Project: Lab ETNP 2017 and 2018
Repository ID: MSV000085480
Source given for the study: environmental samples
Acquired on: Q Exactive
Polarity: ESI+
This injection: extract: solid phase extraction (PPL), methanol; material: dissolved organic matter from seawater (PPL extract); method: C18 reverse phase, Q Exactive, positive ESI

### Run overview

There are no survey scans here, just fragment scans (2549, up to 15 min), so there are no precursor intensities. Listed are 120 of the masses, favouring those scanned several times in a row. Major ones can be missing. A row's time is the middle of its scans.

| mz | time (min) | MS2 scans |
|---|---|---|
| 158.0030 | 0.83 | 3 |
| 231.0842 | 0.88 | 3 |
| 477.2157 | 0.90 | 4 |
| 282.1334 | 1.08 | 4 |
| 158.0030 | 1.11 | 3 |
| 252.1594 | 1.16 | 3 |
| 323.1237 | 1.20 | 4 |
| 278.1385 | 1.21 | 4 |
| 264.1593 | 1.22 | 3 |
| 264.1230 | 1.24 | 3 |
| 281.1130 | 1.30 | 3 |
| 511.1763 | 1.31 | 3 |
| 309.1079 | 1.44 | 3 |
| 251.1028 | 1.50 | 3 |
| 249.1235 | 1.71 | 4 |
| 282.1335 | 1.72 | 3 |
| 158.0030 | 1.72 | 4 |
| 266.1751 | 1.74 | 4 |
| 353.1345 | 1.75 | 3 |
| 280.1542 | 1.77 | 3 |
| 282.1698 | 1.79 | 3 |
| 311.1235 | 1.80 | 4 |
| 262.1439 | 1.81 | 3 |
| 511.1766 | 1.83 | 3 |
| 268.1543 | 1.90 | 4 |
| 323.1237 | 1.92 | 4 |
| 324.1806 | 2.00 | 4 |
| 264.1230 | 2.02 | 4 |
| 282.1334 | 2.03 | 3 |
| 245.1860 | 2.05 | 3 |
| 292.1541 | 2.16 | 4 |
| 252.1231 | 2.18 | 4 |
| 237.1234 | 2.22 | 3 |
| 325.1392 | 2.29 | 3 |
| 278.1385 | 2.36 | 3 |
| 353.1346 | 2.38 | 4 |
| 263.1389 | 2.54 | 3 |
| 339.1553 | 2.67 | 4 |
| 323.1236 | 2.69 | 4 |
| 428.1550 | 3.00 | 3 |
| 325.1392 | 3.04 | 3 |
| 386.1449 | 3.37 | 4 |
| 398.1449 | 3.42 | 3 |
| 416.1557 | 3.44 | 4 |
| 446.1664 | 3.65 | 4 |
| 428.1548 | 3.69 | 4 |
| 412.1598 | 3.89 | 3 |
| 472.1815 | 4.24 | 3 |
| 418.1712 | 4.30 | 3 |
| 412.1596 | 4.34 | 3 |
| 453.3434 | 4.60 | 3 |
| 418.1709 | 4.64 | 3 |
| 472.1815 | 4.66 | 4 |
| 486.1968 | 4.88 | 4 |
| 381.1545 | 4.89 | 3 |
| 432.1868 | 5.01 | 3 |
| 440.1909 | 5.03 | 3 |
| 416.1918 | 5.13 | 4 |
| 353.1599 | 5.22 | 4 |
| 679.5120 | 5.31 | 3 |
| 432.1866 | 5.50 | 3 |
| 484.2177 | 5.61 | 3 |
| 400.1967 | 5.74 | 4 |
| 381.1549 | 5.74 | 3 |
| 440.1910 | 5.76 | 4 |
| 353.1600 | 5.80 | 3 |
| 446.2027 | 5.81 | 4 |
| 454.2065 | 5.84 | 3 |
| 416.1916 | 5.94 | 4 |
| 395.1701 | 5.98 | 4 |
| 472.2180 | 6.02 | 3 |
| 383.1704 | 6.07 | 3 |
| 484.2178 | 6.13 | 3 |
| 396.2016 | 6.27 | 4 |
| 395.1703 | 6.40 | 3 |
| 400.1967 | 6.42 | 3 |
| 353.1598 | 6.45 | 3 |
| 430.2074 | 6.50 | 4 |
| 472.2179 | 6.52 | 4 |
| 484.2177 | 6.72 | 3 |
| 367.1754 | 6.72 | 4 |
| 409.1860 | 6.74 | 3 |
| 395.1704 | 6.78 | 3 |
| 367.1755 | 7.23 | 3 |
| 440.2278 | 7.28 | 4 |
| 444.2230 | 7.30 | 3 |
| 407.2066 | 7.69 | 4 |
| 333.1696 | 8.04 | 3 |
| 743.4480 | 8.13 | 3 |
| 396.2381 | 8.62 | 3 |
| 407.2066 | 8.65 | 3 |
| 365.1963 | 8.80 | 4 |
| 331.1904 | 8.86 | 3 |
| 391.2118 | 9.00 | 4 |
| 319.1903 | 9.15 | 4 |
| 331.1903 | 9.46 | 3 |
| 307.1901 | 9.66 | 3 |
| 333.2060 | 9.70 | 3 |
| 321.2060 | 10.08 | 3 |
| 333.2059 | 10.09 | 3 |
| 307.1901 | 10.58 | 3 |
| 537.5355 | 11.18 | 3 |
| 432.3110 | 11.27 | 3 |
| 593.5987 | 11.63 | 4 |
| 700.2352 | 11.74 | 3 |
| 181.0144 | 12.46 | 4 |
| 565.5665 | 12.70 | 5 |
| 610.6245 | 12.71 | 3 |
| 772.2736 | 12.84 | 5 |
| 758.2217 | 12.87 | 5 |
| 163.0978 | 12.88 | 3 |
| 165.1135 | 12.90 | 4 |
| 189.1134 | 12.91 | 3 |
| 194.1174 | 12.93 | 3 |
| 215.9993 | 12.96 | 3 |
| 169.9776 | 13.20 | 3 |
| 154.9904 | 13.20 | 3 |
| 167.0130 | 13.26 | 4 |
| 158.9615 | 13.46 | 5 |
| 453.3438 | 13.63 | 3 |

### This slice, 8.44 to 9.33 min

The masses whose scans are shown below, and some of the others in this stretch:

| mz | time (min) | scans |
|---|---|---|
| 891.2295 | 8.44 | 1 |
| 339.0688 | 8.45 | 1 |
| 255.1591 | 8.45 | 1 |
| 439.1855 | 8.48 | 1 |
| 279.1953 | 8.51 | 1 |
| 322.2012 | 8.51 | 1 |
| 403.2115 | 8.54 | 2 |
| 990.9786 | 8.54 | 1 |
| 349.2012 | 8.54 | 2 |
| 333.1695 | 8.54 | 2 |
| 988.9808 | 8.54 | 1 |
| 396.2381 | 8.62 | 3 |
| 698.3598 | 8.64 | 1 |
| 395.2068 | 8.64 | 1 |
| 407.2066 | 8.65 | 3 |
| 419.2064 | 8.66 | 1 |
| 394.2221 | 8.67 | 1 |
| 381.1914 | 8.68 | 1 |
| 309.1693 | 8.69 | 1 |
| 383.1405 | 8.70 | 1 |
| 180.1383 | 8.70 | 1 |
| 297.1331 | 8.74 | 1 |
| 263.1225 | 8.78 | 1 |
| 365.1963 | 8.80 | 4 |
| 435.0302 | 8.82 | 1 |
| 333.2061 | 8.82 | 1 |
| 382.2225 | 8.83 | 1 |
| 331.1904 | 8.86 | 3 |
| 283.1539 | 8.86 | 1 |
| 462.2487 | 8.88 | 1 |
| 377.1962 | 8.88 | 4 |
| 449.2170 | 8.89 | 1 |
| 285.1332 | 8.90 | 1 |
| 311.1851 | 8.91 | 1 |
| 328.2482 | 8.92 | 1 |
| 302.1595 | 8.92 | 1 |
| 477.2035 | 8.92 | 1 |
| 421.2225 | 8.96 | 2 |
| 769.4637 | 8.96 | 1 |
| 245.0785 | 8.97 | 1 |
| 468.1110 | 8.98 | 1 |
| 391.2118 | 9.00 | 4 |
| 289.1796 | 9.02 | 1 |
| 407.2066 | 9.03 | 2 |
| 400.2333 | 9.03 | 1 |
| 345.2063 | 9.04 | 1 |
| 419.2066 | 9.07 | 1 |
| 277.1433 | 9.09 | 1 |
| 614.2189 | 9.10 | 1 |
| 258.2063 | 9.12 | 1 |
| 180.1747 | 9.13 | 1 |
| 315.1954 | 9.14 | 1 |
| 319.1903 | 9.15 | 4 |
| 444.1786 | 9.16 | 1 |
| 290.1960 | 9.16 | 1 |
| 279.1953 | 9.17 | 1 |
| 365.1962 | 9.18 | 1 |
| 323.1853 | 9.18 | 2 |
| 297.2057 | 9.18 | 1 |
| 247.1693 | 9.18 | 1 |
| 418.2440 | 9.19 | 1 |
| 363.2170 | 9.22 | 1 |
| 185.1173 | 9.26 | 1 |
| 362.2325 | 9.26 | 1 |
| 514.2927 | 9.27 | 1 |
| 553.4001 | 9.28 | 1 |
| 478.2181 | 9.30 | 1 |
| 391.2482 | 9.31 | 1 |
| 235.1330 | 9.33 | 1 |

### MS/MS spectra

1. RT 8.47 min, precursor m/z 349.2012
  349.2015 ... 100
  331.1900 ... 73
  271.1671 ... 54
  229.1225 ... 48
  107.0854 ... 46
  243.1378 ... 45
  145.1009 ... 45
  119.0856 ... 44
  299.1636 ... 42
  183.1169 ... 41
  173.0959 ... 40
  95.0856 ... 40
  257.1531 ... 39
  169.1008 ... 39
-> Ion C20H29O5+, likely [M+H]+ of C20H28O5; structure open. (p = 0.84).
Peak assignments: 349.2015 = precursor; 331.1900 = C20H27O4+ (loss of H2O); 299.1636 = C19H23O3+; 257.1531 = C17H21O2+ (loss of C3H8O3); 243.1378 = C16H19O2+; 229.1225 = C15H17O2+; 183.1169 = C14H15+; 173.0959 = C12H13O+; 169.1008 = C13H13+; 145.1009 = C11H13+; 119.0856 = C9H11+; 107.0854 = C8H11+; 95.0856 = C7H11+

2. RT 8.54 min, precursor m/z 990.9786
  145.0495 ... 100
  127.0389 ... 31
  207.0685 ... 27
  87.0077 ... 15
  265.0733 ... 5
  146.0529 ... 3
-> Fragments with one fitting formula: 145.0495 C6H9O4+, 127.0389 C6H7O3+, 87.0077 C3H3O3+.

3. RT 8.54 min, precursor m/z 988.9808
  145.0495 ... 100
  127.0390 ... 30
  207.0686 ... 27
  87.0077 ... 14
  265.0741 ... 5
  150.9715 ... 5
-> Fragments with one fitting formula: 145.0495 C6H9O4+, 127.0390 C6H7O3+, 87.0077 C3H3O3+.

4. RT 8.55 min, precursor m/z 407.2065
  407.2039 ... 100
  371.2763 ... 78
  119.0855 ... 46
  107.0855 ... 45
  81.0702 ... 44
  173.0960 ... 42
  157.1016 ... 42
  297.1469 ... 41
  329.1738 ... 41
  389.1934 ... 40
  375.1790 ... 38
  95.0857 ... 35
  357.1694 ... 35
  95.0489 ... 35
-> Ion C22H31O7+, likely [M+H]+ of C22H30O7; structure open. (p = 0.73).
Peak assignments: 407.2039 = precursor; 375.1790 = C21H27O6+ (loss of CH4O); 357.1694 = C21H25O5+; 329.1738 = C20H25O4+ (loss of C2H6O3); 173.0960 = C12H13O+; 157.1016 = C12H13+; 119.0855 = C9H11+; 107.0855 = C8H11+; 95.0857 = C7H11+; 95.0489 = C6H7O+; 81.0702 = C6H9+

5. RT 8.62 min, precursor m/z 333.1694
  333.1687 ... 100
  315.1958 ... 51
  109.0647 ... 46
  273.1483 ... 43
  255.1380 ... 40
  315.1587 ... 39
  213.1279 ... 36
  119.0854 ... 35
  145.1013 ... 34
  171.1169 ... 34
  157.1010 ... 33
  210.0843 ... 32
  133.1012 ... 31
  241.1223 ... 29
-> Ion formula C19H25O5+; adduct and structure open. (p = 1.00).
Peak assignments: 333.1687 = precursor; 315.1587 = C19H23O4+ (loss of H2O); 273.1483 = C17H21O3+ (loss of C2H4O2); 255.1380 = C17H19O2+ (loss of C2H6O3); 241.1223 = C16H17O2+ (loss of C3H8O3); 213.1279 = C15H17O+; 171.1169 = C13H15+; 157.1010 = C12H13+; 145.1013 = C11H13+; 119.0854 = C9H11+; 109.0647 = C7H9O+

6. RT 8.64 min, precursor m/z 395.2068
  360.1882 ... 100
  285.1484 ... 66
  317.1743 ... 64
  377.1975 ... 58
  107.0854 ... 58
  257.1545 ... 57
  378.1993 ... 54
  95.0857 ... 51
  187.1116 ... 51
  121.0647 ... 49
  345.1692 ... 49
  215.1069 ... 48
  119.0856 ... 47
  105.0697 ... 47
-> Ion formula probably C21H31O7+. (p = 0.54).
Peak assignments: 345.1692 = C20H25O5+; 317.1743 = C19H25O4+ (loss of C2H6O3); 285.1484 = C18H21O3+; 257.1545 = C17H21O2+; 215.1069 = C14H15O2+; 187.1116 = C13H15O+; 121.0647 = C8H9O+; 119.0856 = C9H11+; 107.0854 = C8H11+; 105.0697 = C8H9+; 95.0857 = C7H11+

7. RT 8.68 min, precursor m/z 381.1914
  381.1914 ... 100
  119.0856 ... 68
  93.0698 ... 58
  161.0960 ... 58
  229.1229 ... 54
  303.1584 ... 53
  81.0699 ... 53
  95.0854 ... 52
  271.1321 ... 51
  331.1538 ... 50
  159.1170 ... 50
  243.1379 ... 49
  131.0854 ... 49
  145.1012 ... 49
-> Ion C20H29O7+, likely [M+H]+ of C20H28O7; structure open. (p = 0.90).
Peak assignments: 381.1914 = precursor; 331.1538 = C19H23O5+; 303.1584 = C18H23O4+ (loss of C2H6O3); 271.1321 = C17H19O3+; 243.1379 = C16H19O2+; 229.1229 = C15H17O2+; 161.0960 = C11H13O+; 159.1170 = C12H15+; 145.1012 = C11H13+; 131.0854 = C10H11+; 119.0856 = C9H11+; 95.0854 = C7H11+; 93.0698 = C7H9+; 81.0699 = C6H9+

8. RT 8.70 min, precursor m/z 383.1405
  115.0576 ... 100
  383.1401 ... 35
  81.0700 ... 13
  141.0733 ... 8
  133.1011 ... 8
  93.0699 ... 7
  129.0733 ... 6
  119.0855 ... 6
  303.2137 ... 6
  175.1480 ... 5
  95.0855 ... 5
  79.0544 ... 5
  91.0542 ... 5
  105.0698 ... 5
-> Fragments with one fitting formula: 119.0855 C9H11+, 95.0855 C7H11+, 93.0699 C7H9+, 91.0542 C7H7+, 81.0700 C6H9+, 79.0544 C6H7+.

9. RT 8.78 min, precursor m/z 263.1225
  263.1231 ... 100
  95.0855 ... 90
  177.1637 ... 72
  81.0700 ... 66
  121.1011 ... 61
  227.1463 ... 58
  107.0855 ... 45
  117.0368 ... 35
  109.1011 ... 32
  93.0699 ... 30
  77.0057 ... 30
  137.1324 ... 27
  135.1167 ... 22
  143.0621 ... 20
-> Ion formula probably C13H24ClOS+. (p = 0.53).
Peak assignments: 263.1231 = precursor; 227.1463 = C13H23OS+ (loss of HCl); 177.1637 = C13H21+; 143.0621 = C8H12Cl+; 137.1324 = C10H17+; 135.1167 = C10H15+; 121.1011 = C9H13+; 117.0368 = C5H9OS+; 109.1011 = C8H13+; 107.0855 = C8H11+; 95.0855 = C7H11+; 93.0699 = C7H9+; 81.0700 = C6H9+; 77.0057 = C2H5OS+

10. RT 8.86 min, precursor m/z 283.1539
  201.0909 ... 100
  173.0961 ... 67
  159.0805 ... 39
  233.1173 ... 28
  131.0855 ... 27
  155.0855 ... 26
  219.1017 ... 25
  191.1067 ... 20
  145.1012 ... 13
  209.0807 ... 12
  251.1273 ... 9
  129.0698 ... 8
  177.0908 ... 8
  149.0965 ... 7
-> Ion C15H23O5+, likely [M+H]+ of C15H22O5; structure open. (p = 0.89).
Peak assignments: 251.1273 = C14H19O4+ (loss of CH4O); 233.1173 = C14H17O3+; 219.1017 = C13H15O3+; 209.0807 = C11H13O4+ (loss of C4H10O); 201.0909 = C13H13O2+; 191.1067 = C12H15O2+ (loss of C3H8O3); 177.0908 = C11H13O2+; 173.0961 = C12H13O+; 155.0855 = C12H11+; 149.0965 = C10H13O+; 145.1012 = C11H13+; 131.0855 = C10H11+; 129.0698 = C10H9+

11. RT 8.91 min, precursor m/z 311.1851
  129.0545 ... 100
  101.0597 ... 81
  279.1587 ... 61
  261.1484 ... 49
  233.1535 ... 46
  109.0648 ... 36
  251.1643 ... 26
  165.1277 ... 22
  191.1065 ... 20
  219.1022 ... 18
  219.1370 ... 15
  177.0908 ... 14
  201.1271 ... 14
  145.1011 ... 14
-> Ion C17H27O5+, likely [M+H]+ of C17H26O5; structure open. (p = 0.80).
Peak assignments: 279.1587 = C16H23O4+ (loss of CH4O); 261.1484 = C16H21O3+; 251.1643 = C15H23O3+ (loss of C2H4O2); 233.1535 = C15H21O2+ (loss of C2H6O3); 219.1370 = C14H19O2+ (loss of C3H8O3); 201.1271 = C14H17O+; 191.1065 = C12H15O2+; 177.0908 = C11H13O2+; 165.1277 = C11H17O+; 145.1011 = C11H13+; 129.0545 = C6H9O3+; 109.0648 = C7H9O+; 101.0597 = C5H9O2+

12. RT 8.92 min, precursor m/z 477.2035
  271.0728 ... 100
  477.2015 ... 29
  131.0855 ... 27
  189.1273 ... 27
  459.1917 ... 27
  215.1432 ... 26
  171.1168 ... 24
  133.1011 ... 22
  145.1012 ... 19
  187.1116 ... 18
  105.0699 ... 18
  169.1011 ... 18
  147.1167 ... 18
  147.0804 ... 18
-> Mass differences fit H2O to 459.1917. Candidate ion formulas, none certain: C25H34O7P+, score 0.85. The first would be C25H33O7P as [M+H]+. If C25H34O7P+: fragment formulas: 459.1917 C25H32O6P+, 271.0728 C12H16O5P+, 215.1432 C15H19O+, 189.1273 C13H17O+, 187.1116 C13H15O+, 171.1168 C13H15+, 169.1011 C13H13+, 147.1167 C11H15+, 147.0804 C10H11O+, 145.1012 C11H13+, 131.0855 C10H11+, 105.0699 C8H9+.

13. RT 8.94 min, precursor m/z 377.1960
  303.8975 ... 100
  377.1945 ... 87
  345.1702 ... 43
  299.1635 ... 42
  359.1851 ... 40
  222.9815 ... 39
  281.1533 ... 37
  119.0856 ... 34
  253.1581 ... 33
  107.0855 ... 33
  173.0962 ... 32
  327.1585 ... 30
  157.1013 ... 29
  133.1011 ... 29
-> Ion C21H29O6+, likely [M+H]+ of C21H28O6; structure open. (p = 0.91). Class: Prenol lipids.
Peak assignments: 377.1945 = precursor; 359.1851 = C21H27O5+ (loss of H2O); 345.1702 = C20H25O5+ (loss of CH4O); 327.1585 = C20H23O4+; 299.1635 = C19H23O3+ (loss of C2H6O3); 281.1533 = C19H21O2+; 253.1581 = C18H21O+; 173.0962 = C12H13O+; 157.1013 = C12H13+; 119.0856 = C9H11+; 107.0855 = C8H11+

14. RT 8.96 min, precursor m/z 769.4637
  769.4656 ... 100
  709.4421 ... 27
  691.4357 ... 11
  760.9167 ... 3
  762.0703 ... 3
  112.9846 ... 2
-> Ion formula probably C46H66NaO8+. (p = 0.87). Class: Prenol lipids.
Peak assignments: 769.4656 = precursor; 709.4421 = C44H62NaO6+ (loss of C2H4O2); 112.9846 = C2H2NaO4+

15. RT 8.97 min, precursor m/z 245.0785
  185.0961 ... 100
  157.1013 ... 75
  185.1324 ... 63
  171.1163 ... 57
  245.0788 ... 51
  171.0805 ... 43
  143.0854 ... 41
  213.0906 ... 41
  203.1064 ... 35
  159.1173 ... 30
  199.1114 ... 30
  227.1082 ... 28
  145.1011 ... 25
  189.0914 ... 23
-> Ion formula probably C12H14NaO4+.

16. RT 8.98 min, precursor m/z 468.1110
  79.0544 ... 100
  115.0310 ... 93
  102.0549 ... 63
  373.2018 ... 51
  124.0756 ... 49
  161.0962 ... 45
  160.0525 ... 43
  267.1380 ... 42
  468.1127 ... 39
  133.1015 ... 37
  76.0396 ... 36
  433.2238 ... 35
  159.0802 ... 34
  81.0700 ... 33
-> Fragments with one fitting formula: 124.0756 C7H10NO+, 102.0549 C4H8NO2+, 81.0700 C6H9+, 79.0544 C6H7+, 76.0396 C2H6NO2+.

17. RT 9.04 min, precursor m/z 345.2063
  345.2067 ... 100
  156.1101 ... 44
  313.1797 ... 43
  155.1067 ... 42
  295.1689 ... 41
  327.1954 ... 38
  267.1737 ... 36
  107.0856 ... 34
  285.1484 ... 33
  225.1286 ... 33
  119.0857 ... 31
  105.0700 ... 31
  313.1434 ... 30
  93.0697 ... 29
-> Ion formula C21H29O4+; adduct and structure open. (p = 1.00).
Peak assignments: 345.2067 = precursor; 327.1954 = C21H27O3+ (loss of H2O); 313.1797 = C20H25O3+ (loss of CH4O); 295.1689 = C20H23O2+; 285.1484 = C18H21O3+ (loss of C3H8O); 267.1737 = C19H23O+ (loss of C2H6O3); 155.1067 = C9H15O2+; 119.0857 = C9H11+; 107.0856 = C8H11+; 105.0700 = C8H9+; 93.0697 = C7H9+

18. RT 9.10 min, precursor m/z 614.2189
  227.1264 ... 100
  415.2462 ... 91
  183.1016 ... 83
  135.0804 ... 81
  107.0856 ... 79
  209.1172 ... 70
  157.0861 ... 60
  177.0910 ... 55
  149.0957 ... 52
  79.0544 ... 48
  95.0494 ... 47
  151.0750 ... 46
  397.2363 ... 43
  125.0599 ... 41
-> Fragments with one fitting formula: 157.0861 C8H13O3+, 135.0804 C9H11O+, 125.0599 C7H9O2+, 107.0856 C8H11+, 95.0494 C6H7O+, 79.0544 C6H7+. Candidate ion formulas, none certain: C26H36N3O14+, score 0.47.

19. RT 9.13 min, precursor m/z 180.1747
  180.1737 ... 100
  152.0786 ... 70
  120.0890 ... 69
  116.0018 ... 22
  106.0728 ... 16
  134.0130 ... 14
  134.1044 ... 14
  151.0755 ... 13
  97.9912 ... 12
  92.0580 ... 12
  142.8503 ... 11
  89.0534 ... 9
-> Ion formula probably C12H22N+. May be an in-source fragment.

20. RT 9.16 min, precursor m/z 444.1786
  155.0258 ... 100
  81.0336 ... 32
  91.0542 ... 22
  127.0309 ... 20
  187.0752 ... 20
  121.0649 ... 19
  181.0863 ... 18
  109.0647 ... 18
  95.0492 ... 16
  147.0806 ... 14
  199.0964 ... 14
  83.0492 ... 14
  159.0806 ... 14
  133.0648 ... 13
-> Fragments with one fitting formula: 121.0649 C8H9O+, 109.0647 C7H9O+, 95.0492 C6H7O+, 91.0542 C7H7+, 83.0492 C5H7O+, 81.0336 C5H5O+. Possible markers: 91.0542 (benzyl or tropylium). Candidate ion formulas, none certain: C20H31NO8P+, score 0.28; C21H31ClNO7+, score 0.16.

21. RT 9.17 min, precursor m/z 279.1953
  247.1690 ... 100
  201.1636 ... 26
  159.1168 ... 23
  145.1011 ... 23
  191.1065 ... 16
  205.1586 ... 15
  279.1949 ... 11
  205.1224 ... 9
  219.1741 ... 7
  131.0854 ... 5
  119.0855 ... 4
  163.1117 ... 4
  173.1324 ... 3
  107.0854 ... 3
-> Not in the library, but it fragments like Methyl jasmonate (CCC=CCC1C(=O)CCC1CC(=O)OC) offset by +54.0470 = +C4H6. Ion C17H27O3+, neutral C17H26O3. The link is tentative.
Peak assignments: 279.1949 = precursor; 247.1690 = C16H23O2+ (loss of CH4O); 219.1741 = C15H23O+ (loss of C2H4O2); 205.1586 = C14H21O+ (loss of C3H6O2); 205.1224 = C13H17O2+ (loss of C4H10O); 201.1636 = C15H21+ (loss of C2H6O3); 191.1065 = C12H15O2+ (loss of C5H12O); 173.1324 = C13H17+; 163.1117 = C11H15O+; 159.1168 = C12H15+; 145.1011 = C11H13+; 131.0854 = C10H11+; 119.0855 = C9H11+; 107.0854 = C8H11+

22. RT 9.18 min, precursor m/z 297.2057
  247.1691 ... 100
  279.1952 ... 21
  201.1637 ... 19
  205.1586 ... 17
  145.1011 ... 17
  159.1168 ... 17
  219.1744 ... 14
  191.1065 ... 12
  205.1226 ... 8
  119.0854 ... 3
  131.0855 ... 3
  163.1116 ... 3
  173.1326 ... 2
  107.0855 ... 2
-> Ion formula C17H29O4+; adduct and structure open. (p = 1.00).
Peak assignments: 279.1952 = C17H27O3+ (loss of H2O); 247.1691 = C16H23O2+; 219.1744 = C15H23O+ (loss of C2H6O3); 205.1586 = C14H21O+ (loss of C3H8O3); 201.1637 = C15H21+; 159.1168 = C12H15+; 145.1011 = C11H13+

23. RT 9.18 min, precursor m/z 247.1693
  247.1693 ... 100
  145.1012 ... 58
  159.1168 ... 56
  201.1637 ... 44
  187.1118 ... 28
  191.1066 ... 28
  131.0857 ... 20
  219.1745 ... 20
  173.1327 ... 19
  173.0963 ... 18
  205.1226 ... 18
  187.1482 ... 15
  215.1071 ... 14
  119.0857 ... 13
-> Ion formula C16H23O2+; adduct and structure open. (p = 1.00).
Peak assignments: 247.1693 = precursor; 219.1745 = C15H23O+ (loss of CO); 205.1226 = C13H17O2+ (loss of C3H6); 201.1637 = C15H21+ (loss of CH2O2); 191.1066 = C12H15O2+ (loss of C4H8); 187.1482 = C14H19+ (loss of C2H4O2); 187.1118 = C13H15O+ (loss of C3H8O); 173.1327 = C13H17+ (loss of C3H6O2); 173.0963 = C12H13O+ (loss of C4H10O); 159.1168 = C12H15+ (loss of C4H8O2); 145.1012 = C11H13+; 131.0857 = C10H11+; 119.0857 = C9H11+

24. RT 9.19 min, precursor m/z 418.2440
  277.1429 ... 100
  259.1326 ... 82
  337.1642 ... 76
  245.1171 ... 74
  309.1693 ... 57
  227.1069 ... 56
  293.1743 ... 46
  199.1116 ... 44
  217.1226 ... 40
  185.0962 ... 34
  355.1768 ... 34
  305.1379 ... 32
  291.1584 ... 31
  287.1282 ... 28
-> Ion C20H36NO8+, likely [M+NH4]+ of C20H32O8; structure open. (p = 0.97).
Peak assignments: 337.1642 = C18H25O6+; 309.1693 = C17H25O5+; 305.1379 = C17H21O5+; 293.1743 = C17H25O4+; 291.1584 = C17H23O4+; 287.1282 = C17H19O4+; 227.1069 = C15H15O2+; 217.1226 = C14H17O2+; 199.1116 = C14H15O+; 185.0962 = C13H13O+

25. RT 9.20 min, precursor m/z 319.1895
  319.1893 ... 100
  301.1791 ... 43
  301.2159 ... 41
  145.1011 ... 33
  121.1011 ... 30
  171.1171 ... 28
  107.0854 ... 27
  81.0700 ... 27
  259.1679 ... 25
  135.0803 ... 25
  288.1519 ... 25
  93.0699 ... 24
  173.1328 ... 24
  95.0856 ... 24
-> Ion formula C19H27O4+; adduct and structure open. (p = 1.00).
Peak assignments: 319.1893 = precursor; 301.1791 = C19H25O3+ (loss of H2O); 173.1328 = C13H17+; 171.1171 = C13H15+; 145.1011 = C11H13+; 135.0803 = C9H11O+; 121.1011 = C9H13+; 107.0854 = C8H11+; 95.0856 = C7H11+; 93.0699 = C7H9+; 81.0700 = C6H9+

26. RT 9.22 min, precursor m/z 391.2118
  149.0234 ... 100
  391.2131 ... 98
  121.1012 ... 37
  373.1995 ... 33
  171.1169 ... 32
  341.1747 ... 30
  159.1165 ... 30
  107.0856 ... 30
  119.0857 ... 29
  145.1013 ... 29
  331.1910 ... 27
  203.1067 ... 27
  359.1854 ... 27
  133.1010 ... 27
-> Ion formula C22H31O6+; adduct and structure open. (p = 1.00).
Peak assignments: 391.2131 = precursor; 373.1995 = C22H29O5+ (loss of H2O); 359.1854 = C21H27O5+ (loss of CH4O); 341.1747 = C21H25O4+; 331.1910 = C20H27O4+ (loss of C2H4O2); 203.1067 = C13H15O2+; 171.1169 = C13H15+; 159.1165 = C12H15+; 149.0234 = C8H5O3+; 145.1013 = C11H13+; 121.1012 = C9H13+; 119.0857 = C9H11+; 107.0856 = C8H11+

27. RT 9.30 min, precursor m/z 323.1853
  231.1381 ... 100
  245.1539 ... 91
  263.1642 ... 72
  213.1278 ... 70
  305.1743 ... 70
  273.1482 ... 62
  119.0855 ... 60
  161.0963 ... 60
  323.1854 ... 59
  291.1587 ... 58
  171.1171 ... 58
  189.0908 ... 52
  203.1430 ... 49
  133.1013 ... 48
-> Ion formula C18H27O5+; adduct and structure open. (p = 1.00).
Peak assignments: 323.1854 = precursor; 305.1743 = C18H25O4+ (loss of H2O); 291.1587 = C17H23O4+ (loss of CH4O); 273.1482 = C17H21O3+; 263.1642 = C16H23O3+ (loss of C2H4O2); 245.1539 = C16H21O2+ (loss of C2H6O3); 231.1381 = C15H19O2+ (loss of C3H8O3); 213.1278 = C15H17O+; 203.1430 = C14H19O+; 189.0908 = C12H13O2+; 171.1171 = C13H15+; 161.0963 = C11H13O+; 119.0855 = C9H11+

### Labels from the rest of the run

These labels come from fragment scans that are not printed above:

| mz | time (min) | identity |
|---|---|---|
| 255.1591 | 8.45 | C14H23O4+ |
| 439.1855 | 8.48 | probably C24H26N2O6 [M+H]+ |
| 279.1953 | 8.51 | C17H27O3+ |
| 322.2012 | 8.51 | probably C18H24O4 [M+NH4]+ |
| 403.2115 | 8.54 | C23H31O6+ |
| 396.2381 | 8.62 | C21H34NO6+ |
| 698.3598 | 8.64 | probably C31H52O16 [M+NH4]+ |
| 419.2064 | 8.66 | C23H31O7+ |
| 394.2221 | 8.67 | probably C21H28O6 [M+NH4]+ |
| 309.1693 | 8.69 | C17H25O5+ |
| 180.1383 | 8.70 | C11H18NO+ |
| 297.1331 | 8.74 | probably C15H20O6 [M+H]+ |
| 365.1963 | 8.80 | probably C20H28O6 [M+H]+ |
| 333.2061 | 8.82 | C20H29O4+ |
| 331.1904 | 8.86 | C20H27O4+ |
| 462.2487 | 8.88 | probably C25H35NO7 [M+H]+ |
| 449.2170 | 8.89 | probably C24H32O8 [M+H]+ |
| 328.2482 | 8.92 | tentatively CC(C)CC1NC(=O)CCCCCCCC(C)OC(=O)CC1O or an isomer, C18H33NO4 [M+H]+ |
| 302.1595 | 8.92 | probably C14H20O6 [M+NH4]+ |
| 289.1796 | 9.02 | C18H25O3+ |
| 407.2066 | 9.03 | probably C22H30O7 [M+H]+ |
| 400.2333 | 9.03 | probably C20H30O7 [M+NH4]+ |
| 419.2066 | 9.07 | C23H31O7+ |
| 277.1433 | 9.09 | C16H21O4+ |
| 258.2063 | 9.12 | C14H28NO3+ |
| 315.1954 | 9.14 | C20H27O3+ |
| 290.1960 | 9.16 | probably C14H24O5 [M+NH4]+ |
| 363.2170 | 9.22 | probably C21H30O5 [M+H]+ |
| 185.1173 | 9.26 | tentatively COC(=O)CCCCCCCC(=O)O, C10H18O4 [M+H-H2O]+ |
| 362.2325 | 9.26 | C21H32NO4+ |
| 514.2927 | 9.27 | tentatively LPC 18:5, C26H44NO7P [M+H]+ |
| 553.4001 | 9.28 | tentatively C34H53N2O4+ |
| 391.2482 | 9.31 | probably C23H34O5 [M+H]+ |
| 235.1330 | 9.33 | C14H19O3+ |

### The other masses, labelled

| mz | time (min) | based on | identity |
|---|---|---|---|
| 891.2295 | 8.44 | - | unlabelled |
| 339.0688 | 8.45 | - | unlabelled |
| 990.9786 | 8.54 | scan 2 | unlabelled |
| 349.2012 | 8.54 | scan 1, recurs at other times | probably C20H28O5 [M+H]+ (perhaps background, or a peak's tail) |
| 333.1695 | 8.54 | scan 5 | C19H25O5+ |
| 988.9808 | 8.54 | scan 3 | unlabelled |
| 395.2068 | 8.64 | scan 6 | tentatively C21H31O7+ |
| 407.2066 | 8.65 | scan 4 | probably C22H30O7 [M+H]+ |
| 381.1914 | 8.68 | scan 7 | probably C20H28O7 [M+H]+ |
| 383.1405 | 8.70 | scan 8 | unlabelled |
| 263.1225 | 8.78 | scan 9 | tentatively C13H24ClOS+ |
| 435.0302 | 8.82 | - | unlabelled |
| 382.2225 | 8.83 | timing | probably [M+NH4]+ of the molecule that gives 365.1963 (C20H28O6) |
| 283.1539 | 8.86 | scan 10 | probably C15H22O5 [M+H]+ |
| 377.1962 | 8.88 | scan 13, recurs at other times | probably C21H28O6 [M+H]+ (perhaps background, or a peak's tail) |
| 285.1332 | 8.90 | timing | probably [M+H]+ of the molecule that gives 302.1595 (C14H20O6) |
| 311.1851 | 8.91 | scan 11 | probably C17H26O5 [M+H]+ |
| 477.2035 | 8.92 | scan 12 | unlabelled |
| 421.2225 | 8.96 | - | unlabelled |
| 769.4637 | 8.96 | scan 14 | tentatively C46H66NaO8+ |
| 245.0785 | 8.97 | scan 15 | tentatively C12H14NaO4+ |
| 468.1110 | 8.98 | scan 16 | unlabelled |
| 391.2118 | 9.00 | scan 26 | C22H31O6+ |
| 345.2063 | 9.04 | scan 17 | C21H29O4+ |
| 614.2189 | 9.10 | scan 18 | unlabelled |
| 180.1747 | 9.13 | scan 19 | tentatively C12H22N+ |
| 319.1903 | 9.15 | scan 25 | C19H27O4+ |
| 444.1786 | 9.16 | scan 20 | unlabelled |
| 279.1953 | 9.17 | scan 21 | C17H27O3+ |
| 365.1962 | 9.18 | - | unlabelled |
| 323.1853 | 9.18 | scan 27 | C18H27O5+ |
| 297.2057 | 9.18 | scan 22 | C17H29O4+ |
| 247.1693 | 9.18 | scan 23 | C16H23O2+ |
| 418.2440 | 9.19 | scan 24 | probably C20H32O8 [M+NH4]+ |
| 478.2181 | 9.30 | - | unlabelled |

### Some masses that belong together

- At 8.80 min, 2 masses probably come from one molecule, C20H28O6: 365.1963 [M+H]+ and 382.2225 [M+NH4]+.
- At 8.92 min, 2 masses probably come from one molecule, C14H20O6: 302.1595 [M+NH4]+ and 285.1332 [M+H]+.